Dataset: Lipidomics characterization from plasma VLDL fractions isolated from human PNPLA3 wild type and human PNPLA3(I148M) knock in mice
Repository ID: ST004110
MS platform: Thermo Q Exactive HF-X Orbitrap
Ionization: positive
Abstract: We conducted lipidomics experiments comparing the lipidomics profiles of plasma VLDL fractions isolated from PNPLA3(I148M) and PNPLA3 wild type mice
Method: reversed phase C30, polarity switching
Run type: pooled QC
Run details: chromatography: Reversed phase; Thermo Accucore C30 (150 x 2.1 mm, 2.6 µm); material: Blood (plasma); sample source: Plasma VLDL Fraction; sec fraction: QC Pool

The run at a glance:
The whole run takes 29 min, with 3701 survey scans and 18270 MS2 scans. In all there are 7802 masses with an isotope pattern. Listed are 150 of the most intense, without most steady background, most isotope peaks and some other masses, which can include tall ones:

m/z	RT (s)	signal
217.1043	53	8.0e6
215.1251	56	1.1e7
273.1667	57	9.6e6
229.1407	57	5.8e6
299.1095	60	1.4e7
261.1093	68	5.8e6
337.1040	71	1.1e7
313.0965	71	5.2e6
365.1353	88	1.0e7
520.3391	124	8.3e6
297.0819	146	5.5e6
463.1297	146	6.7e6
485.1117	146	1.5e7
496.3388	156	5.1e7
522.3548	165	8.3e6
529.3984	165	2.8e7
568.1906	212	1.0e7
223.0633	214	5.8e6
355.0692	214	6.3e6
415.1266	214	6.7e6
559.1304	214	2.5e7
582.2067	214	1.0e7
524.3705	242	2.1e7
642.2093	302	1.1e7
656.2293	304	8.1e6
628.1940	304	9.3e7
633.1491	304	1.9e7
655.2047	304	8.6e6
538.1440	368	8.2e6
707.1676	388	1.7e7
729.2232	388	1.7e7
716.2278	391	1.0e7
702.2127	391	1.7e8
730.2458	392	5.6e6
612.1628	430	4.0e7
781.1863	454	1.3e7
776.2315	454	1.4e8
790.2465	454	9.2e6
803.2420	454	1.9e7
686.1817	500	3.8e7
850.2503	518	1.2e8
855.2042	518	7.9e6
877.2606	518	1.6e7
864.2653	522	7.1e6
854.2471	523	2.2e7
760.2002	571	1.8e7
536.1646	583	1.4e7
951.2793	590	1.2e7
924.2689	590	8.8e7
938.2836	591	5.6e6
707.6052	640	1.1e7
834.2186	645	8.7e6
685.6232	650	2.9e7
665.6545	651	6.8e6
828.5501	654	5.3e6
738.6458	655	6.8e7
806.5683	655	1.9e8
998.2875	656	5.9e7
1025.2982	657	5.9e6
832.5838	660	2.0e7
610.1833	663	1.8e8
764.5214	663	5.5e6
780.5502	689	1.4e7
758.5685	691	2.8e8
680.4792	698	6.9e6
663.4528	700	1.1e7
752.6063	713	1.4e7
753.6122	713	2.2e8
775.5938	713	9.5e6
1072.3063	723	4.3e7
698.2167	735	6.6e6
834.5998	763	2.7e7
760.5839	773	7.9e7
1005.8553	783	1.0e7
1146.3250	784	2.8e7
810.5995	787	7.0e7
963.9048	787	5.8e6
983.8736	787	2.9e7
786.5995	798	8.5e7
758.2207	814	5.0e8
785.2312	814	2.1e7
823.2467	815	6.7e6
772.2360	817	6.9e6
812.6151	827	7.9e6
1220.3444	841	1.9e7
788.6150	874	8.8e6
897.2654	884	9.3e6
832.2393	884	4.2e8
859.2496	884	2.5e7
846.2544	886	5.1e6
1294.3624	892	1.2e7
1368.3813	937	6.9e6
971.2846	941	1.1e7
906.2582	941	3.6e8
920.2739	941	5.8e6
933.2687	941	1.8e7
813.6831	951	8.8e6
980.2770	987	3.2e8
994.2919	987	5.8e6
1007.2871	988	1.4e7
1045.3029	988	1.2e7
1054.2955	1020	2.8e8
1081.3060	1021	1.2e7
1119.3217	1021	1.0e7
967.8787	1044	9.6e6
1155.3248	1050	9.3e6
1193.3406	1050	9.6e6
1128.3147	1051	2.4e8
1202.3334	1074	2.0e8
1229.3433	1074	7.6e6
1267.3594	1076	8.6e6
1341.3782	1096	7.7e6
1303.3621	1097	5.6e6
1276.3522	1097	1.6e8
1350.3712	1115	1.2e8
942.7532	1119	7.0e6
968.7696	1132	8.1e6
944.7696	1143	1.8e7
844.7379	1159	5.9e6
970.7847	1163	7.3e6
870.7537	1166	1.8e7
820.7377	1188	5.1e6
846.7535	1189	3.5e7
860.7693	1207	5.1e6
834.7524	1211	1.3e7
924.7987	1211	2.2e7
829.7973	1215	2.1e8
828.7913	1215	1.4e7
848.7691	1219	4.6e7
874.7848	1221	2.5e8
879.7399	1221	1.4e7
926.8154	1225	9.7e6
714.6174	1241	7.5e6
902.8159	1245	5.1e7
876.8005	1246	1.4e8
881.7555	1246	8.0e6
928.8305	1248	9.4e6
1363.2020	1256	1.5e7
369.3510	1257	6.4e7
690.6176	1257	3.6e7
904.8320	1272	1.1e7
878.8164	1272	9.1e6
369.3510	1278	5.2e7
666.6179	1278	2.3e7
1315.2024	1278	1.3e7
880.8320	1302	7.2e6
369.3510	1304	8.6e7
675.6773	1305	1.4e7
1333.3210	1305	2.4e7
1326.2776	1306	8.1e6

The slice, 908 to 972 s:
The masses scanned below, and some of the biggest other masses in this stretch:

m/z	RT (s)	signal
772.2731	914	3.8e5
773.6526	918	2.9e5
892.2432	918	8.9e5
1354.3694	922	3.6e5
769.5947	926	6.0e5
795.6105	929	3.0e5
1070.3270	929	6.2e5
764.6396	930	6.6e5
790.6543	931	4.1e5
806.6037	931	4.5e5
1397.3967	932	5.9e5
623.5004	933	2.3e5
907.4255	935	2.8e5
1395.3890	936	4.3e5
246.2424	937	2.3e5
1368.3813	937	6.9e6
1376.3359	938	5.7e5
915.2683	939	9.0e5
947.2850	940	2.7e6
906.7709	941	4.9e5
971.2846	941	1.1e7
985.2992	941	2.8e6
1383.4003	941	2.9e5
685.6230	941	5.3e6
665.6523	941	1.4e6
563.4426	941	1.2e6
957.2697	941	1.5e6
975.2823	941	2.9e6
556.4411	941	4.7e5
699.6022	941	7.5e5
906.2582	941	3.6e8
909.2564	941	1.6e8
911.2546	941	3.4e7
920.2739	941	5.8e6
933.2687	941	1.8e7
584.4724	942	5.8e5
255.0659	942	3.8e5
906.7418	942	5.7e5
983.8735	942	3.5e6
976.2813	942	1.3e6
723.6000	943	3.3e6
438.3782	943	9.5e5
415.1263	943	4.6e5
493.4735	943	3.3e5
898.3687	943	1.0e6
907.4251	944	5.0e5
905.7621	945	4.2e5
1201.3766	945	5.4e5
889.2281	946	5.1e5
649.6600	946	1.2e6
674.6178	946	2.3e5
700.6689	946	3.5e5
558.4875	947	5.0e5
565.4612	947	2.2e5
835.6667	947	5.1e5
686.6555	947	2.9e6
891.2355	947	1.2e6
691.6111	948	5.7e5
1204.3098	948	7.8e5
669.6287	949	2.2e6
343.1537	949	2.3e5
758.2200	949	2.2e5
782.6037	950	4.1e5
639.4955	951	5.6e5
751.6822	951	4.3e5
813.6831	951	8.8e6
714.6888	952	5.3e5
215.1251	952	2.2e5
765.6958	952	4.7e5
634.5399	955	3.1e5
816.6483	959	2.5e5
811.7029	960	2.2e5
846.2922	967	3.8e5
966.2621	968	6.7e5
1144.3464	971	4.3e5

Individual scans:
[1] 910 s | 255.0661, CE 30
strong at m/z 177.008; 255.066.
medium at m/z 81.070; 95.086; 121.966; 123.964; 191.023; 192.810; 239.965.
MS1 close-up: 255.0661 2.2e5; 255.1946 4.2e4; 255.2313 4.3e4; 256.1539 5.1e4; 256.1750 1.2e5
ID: Formula: undetermined. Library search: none.

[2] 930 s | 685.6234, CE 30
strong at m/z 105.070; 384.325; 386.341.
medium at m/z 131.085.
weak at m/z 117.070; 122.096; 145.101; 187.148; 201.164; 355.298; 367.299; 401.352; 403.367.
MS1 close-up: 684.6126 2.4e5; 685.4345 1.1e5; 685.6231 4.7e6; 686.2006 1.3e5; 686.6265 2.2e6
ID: Best ion formula, uncertain: C44H81N2O3+.

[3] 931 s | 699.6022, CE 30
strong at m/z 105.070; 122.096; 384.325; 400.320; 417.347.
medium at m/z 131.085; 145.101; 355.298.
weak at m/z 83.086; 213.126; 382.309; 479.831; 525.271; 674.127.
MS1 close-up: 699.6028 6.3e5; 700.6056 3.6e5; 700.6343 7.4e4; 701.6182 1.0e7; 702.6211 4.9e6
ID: Best ion formula, uncertain: C44H79N2O4+.

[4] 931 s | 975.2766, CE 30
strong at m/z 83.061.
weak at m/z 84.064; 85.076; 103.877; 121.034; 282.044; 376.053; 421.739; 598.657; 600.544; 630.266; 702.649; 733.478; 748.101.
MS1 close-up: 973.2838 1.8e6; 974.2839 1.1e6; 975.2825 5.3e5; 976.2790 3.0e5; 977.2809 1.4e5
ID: Small ions: 85.076 C4H9N2+, 83.061 C4H7N2+. Formula: undetermined. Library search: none.

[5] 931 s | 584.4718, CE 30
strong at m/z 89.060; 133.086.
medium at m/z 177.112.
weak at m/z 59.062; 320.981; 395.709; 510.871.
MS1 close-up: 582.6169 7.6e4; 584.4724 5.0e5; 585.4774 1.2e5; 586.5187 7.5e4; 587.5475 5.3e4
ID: [M+NH4]+ of C30H62O9; a weak lead is CCCCCCCCCCCCCCOCCOCCOCCOCCOCCOCCOCCOCCO or something close to it. Class: Organooxygen compounds.
Annotated peaks:
- 177.112 C8H17O4+
- 133.086 C6H13O3+
- 89.060 C4H9O2+
Candidates for C30H62O9 [M+NH4]+, with the chance of each:
- CCCCCCCCCCCCCCOCCOCCOCCOCCOCCOCCOCCOCCO, p=0.45
- something else, p=0.55

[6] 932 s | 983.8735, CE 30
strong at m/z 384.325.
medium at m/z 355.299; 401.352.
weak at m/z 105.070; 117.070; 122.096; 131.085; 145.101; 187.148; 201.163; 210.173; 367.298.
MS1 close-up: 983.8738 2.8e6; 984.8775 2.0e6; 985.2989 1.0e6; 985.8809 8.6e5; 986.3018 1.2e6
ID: Small ions: 131.085 C10H11+, 105.070 C8H9+. Formula: undetermined. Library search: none.

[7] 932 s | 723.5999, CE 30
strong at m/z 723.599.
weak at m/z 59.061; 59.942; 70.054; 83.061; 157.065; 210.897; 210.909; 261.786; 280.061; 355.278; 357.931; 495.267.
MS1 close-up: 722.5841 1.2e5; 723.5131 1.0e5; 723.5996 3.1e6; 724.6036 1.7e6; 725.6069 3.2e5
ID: Small ions: 157.065 C11H9O+, 83.061 C4H7N2+. Formula: undetermined. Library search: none.

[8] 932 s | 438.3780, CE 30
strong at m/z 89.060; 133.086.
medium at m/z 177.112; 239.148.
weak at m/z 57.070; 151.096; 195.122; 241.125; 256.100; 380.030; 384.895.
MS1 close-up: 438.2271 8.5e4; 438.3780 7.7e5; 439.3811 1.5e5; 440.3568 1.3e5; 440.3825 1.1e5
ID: Likely formula C23H48O6 ([M+NH4]+, ion C23H52NO6+). Class: Organooxygen compounds.
Annotated peaks:
- 195.122 C8H19O5+
- 151.096 C6H15O4+
- 57.070 C4H9+
Candidates for C23H48O6 [M+NH4]+, with the chance of each:
- 2-[2-[2-[2-(2-tridecoxyethoxy)ethoxy]ethoxy]ethoxy]ethanol, CCCCCCCCCCCCCOCCOCCOCCOCCOCCO, p=0.13
- CCCCCCCCCCCC(C)OCCOCCOCCOCCOCCO (in silico), p=0.08
- CCCCCCCC(CCCCC)OCCOCCOCCOCCOCCO, p=0.03
- something else, p=0.76

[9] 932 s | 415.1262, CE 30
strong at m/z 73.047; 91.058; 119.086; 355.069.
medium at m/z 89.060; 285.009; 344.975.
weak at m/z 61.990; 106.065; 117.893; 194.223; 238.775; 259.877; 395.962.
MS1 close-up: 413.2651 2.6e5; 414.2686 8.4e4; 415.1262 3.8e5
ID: Likely siloxane background ion.

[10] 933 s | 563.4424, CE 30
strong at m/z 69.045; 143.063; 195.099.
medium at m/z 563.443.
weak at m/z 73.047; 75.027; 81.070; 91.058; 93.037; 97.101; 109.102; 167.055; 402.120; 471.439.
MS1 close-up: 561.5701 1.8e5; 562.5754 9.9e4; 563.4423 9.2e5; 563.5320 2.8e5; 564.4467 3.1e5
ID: Small ions: 97.101 C7H13+, 81.070 C6H9+, 69.045 C3H5N2+. Formula: undetermined. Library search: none.

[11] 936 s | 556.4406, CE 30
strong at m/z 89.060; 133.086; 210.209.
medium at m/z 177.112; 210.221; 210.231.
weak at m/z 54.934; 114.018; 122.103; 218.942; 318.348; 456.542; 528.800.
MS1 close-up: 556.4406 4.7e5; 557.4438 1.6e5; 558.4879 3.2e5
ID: Composition C28H62NO9+; not identified further.
Annotated peaks:
- 210.221 C14H28N+
- 177.112 C8H17O4+
- 133.086 C6H13O3+
- 89.060 C4H9O2+

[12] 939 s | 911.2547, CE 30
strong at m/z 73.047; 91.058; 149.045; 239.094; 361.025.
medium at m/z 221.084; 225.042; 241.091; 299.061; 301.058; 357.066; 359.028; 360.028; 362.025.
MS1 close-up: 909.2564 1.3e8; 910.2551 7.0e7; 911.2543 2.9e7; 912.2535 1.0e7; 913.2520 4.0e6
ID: Small ions: 149.045 C5H9O5+. Formula: undetermined. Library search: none.

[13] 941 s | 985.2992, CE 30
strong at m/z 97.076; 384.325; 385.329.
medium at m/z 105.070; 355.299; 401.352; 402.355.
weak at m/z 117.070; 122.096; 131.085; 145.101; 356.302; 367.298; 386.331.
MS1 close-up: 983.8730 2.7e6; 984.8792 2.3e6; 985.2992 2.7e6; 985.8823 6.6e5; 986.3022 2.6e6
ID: Small ions: 131.085 C10H11+, 117.070 C9H9+, 105.070 C8H9+, 97.076 C5H9N2+. Formula: undetermined. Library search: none.

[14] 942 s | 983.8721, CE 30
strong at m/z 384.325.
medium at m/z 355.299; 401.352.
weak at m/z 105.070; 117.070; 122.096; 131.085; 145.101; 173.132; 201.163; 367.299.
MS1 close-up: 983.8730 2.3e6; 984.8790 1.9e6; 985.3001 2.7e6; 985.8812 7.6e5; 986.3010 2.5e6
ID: Small ions: 131.085 C10H11+, 117.070 C9H9+, 105.070 C8H9+. Formula: undetermined. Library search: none.

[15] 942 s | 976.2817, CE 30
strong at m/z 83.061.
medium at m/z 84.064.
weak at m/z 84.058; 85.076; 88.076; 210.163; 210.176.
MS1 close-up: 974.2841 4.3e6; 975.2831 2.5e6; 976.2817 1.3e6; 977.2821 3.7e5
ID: Small ions: 85.076 C4H9N2+, 83.061 C4H7N2+. Formula: undetermined. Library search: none.

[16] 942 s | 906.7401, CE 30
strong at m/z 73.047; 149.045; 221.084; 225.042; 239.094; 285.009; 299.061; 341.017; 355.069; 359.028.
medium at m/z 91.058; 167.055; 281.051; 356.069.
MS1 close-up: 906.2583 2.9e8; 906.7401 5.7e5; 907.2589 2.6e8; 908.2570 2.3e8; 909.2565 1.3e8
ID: Small ions: 149.045 C5H9O5+. Formula: undetermined. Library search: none. The spectrum may be mixed.

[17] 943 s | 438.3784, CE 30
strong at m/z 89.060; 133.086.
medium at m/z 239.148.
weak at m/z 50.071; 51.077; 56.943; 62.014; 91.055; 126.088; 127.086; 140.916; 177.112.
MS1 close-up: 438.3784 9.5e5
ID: Likely formula C23H48O6 ([M+NH4]+, ion C23H52NO6+). Class: Organooxygen compounds.
Annotated peaks:
- 239.148 C10H23O6+
- 91.055 C7H7+
Candidates for C23H48O6 [M+NH4]+, with the chance of each:
- 2-[2-[2-[2-(2-tridecoxyethoxy)ethoxy]ethoxy]ethoxy]ethanol, CCCCCCCCCCCCCOCCOCCOCCOCCOCCO, p=0.13
- CCCCCCCCCCCC(C)OCCOCCOCCOCCOCCO (in silico), p=0.08
- CCCCCCCC(CCCCC)OCCOCCOCCOCCOCCO, p=0.03
- something else, p=0.76

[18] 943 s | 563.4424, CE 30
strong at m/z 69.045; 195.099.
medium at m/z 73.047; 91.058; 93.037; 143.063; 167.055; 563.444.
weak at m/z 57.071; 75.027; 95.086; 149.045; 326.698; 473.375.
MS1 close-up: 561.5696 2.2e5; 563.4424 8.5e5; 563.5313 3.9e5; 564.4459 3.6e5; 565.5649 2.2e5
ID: Small ions: 149.045 C5H9O5+, 95.086 C7H11+, 69.045 C3H5N2+. Formula: undetermined. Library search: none.

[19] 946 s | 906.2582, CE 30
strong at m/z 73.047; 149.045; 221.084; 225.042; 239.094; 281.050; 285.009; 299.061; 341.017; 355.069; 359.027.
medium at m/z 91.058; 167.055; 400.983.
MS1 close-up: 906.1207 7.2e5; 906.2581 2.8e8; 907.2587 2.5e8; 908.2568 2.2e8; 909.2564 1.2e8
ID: Small ions: 149.045 C5H9O5+. Formula: undetermined. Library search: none.

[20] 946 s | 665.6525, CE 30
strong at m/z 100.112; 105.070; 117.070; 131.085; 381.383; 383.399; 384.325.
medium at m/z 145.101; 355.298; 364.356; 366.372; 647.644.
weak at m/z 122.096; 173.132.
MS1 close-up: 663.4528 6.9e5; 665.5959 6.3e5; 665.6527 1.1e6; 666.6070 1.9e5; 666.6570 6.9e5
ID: Likely formula C42H84N2O3 ([M+H]+, ion C42H85N2O3+).

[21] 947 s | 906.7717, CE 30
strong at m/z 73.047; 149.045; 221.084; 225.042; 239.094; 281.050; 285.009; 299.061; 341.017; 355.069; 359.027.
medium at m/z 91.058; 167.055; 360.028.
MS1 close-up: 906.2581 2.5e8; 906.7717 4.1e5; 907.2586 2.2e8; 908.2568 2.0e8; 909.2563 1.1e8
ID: Small ions: 149.045 C5H9O5+. Formula: undetermined. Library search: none. The spectrum may be mixed.

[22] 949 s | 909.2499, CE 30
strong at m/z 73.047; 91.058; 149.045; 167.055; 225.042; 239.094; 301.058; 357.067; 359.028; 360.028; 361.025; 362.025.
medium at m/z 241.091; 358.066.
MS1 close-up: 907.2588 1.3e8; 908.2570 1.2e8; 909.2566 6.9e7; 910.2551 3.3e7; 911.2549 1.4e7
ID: Small ions: 149.045 C5H9O5+. Formula: undetermined. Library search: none.

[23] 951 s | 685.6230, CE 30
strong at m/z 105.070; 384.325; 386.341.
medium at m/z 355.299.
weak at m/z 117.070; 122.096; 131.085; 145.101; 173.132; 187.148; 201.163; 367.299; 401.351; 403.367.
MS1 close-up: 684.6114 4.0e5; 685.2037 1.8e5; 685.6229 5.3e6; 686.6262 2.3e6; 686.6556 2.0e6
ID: Best ion formula, uncertain: C44H81N2O3+.

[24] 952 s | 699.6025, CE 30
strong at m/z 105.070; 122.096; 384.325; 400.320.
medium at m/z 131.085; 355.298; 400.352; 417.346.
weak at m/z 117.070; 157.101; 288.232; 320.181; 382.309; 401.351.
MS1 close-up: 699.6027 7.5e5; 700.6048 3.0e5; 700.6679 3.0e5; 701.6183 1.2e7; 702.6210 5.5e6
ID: Best ion formula, uncertain: C44H79N2O4+.

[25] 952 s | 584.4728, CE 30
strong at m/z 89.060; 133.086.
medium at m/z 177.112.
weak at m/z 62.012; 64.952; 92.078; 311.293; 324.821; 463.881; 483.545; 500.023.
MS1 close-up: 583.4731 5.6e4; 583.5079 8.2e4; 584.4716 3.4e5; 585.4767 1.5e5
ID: Best ion formula, uncertain: C30H66NO9+. This scan alone may not settle the call.
Annotated peaks:
- 177.112 C8H17O4+
- 133.086 C6H13O3+
- 89.060 C4H9O2+
Candidates for C30H62O9 [M+NH4]+, with the chance of each:
- CCCCCCCCCCCCCCOCCOCCOCCOCCOCCOCCOCCOCCO, p=0.26
- CCCCCCCCOCCOCCOCCOCCOCCOCCOCCOCCOCCCCCC, p=0.04
- CCCCCCCOCCOCCOCCOCCOCCOCCOCCOCCOCCCCCCC, p=0.03
- something else, p=0.67

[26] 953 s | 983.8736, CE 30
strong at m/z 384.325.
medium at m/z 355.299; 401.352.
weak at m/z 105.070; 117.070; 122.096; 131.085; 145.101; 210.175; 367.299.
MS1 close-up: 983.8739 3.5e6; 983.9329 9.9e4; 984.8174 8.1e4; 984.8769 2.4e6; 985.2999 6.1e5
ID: Small ions: 131.085 C10H11+, 117.070 C9H9+, 105.070 C8H9+. Formula: undetermined. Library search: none.

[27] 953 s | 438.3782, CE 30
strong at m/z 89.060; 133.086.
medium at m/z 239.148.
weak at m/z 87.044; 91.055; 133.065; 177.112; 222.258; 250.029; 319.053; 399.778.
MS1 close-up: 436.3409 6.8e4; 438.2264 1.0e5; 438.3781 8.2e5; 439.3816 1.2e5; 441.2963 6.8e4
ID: Likely formula C23H48O6 ([M+NH4]+, ion C23H52NO6+). Class: Organooxygen compounds.
Annotated peaks:
- 133.065 C9H9O+
- 91.055 C7H7+
- 87.044 C4H7O2+
Candidates for C23H48O6 [M+NH4]+, with the chance of each:
- 2-[2-[2-[2-(2-tridecoxyethoxy)ethoxy]ethoxy]ethoxy]ethanol, CCCCCCCCCCCCCOCCOCCOCCOCCOCCO, p=0.13
- CCCCCCCCCCCC(C)OCCOCCOCCOCCOCCO (in silico), p=0.08
- CCCCCCCC(CCCCC)OCCOCCOCCOCCOCCO, p=0.03
- something else, p=0.76

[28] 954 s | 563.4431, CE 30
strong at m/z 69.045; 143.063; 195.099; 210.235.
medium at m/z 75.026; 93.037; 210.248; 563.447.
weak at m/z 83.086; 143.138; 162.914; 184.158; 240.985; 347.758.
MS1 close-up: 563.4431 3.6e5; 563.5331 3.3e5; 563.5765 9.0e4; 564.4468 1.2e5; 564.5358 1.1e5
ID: Small ions: 83.086 C6H11+, 69.045 C3H5N2+. Formula: undetermined. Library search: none. The spectrum may be mixed.

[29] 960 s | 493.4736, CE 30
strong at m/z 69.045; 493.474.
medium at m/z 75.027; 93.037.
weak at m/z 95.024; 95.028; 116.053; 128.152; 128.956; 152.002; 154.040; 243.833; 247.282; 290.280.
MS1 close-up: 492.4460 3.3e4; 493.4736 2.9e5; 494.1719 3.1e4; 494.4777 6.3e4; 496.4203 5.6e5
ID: Small ions: 95.024 C4H3N2O+, 69.045 C3H5N2+. Formula: undetermined. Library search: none.

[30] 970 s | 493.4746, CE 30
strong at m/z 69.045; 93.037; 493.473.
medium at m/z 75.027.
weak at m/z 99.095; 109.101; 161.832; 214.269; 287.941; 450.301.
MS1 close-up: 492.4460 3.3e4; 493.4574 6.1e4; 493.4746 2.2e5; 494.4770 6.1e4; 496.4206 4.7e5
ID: Small ions: 109.101 C8H13+, 69.045 C3H5N2+. Formula: undetermined. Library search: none.

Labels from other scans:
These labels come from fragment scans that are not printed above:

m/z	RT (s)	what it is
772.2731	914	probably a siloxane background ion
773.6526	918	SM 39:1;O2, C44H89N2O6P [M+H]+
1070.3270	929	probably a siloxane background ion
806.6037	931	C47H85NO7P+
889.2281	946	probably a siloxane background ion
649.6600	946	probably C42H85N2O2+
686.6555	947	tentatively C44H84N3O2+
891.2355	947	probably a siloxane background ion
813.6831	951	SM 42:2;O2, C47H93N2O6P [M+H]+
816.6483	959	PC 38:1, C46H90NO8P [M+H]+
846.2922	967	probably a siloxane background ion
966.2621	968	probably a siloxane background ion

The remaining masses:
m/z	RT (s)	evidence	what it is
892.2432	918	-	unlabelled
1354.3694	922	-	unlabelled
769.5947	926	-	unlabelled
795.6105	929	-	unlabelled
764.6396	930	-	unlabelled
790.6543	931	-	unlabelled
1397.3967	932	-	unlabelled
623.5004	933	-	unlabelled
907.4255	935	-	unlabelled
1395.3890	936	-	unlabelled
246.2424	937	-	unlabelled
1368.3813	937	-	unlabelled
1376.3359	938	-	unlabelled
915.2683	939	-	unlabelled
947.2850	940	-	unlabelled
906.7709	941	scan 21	unlabelled
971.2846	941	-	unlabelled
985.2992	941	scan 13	unlabelled
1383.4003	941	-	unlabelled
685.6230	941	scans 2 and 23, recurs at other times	tentatively C44H81N2O3+ (perhaps background, or a peak's tail)
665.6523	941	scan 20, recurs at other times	probably C42H84N2O3 [M+H]+ (perhaps background, or a peak's tail)
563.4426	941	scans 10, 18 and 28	unlabelled
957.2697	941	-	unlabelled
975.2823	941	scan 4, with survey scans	probably an isotope peak of 974.2838
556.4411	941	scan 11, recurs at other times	C28H62NO9+ (perhaps background, or a peak's tail)
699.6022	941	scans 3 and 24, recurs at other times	tentatively C44H79N2O4+ (perhaps background, or a peak's tail)
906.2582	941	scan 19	unlabelled
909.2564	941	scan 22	unlabelled
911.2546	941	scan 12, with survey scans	probably an isotope peak of 909.2564
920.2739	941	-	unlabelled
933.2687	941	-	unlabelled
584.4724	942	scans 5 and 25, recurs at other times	tentatively CCCCCCCCCCCCCCOCCOCCOCCOCCOCCOCCOCCOCCO or an isomer, C30H62O9 [M+NH4]+, usually a lab contaminant (perhaps background, or a peak's tail)
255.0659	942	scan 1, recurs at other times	unlabelled (perhaps background, or a peak's tail)
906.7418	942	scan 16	unlabelled
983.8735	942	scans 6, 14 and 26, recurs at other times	unlabelled (perhaps background, or a peak's tail)
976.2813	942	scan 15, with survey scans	probably an isotope peak of 974.2838
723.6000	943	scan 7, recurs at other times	unlabelled (perhaps background, or a peak's tail)
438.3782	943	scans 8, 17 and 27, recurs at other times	probably C23H48O6 [M+NH4]+ (perhaps background, or a peak's tail)
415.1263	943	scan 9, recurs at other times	probably a siloxane background ion (perhaps background, or a peak's tail)
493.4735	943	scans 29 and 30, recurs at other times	unlabelled (perhaps background, or a peak's tail)
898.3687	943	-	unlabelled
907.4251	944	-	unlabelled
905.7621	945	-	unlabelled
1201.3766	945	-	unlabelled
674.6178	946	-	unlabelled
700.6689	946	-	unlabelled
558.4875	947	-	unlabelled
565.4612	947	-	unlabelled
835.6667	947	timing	probably [M+Na]+ of the molecule that gives 813.6831 (SM 42:2;O2)
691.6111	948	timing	probably [M+Na]+ of the molecule that gives 686.6555 (tentatively C44H80N2O2)
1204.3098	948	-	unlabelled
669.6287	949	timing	probably [M+H]+ of the molecule that gives 686.6555 (tentatively C44H80N2O2)
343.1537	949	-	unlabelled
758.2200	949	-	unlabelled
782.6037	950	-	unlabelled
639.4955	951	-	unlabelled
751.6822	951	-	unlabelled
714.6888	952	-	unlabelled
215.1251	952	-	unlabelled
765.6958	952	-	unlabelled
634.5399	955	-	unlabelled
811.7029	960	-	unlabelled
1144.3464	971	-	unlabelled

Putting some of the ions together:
- At 947 s, 3 masses probably come from one molecule, C44H80N2O2: 686.6555 [M+NH4]+, 669.6287 [M+H]+ and 691.6111 [M+Na]+.
- At 951 s, 2 masses probably come from one molecule, SM 42:2;O2 (C47H93N2O6P): 813.6831 [M+H]+ and 835.6667 [M+Na]+.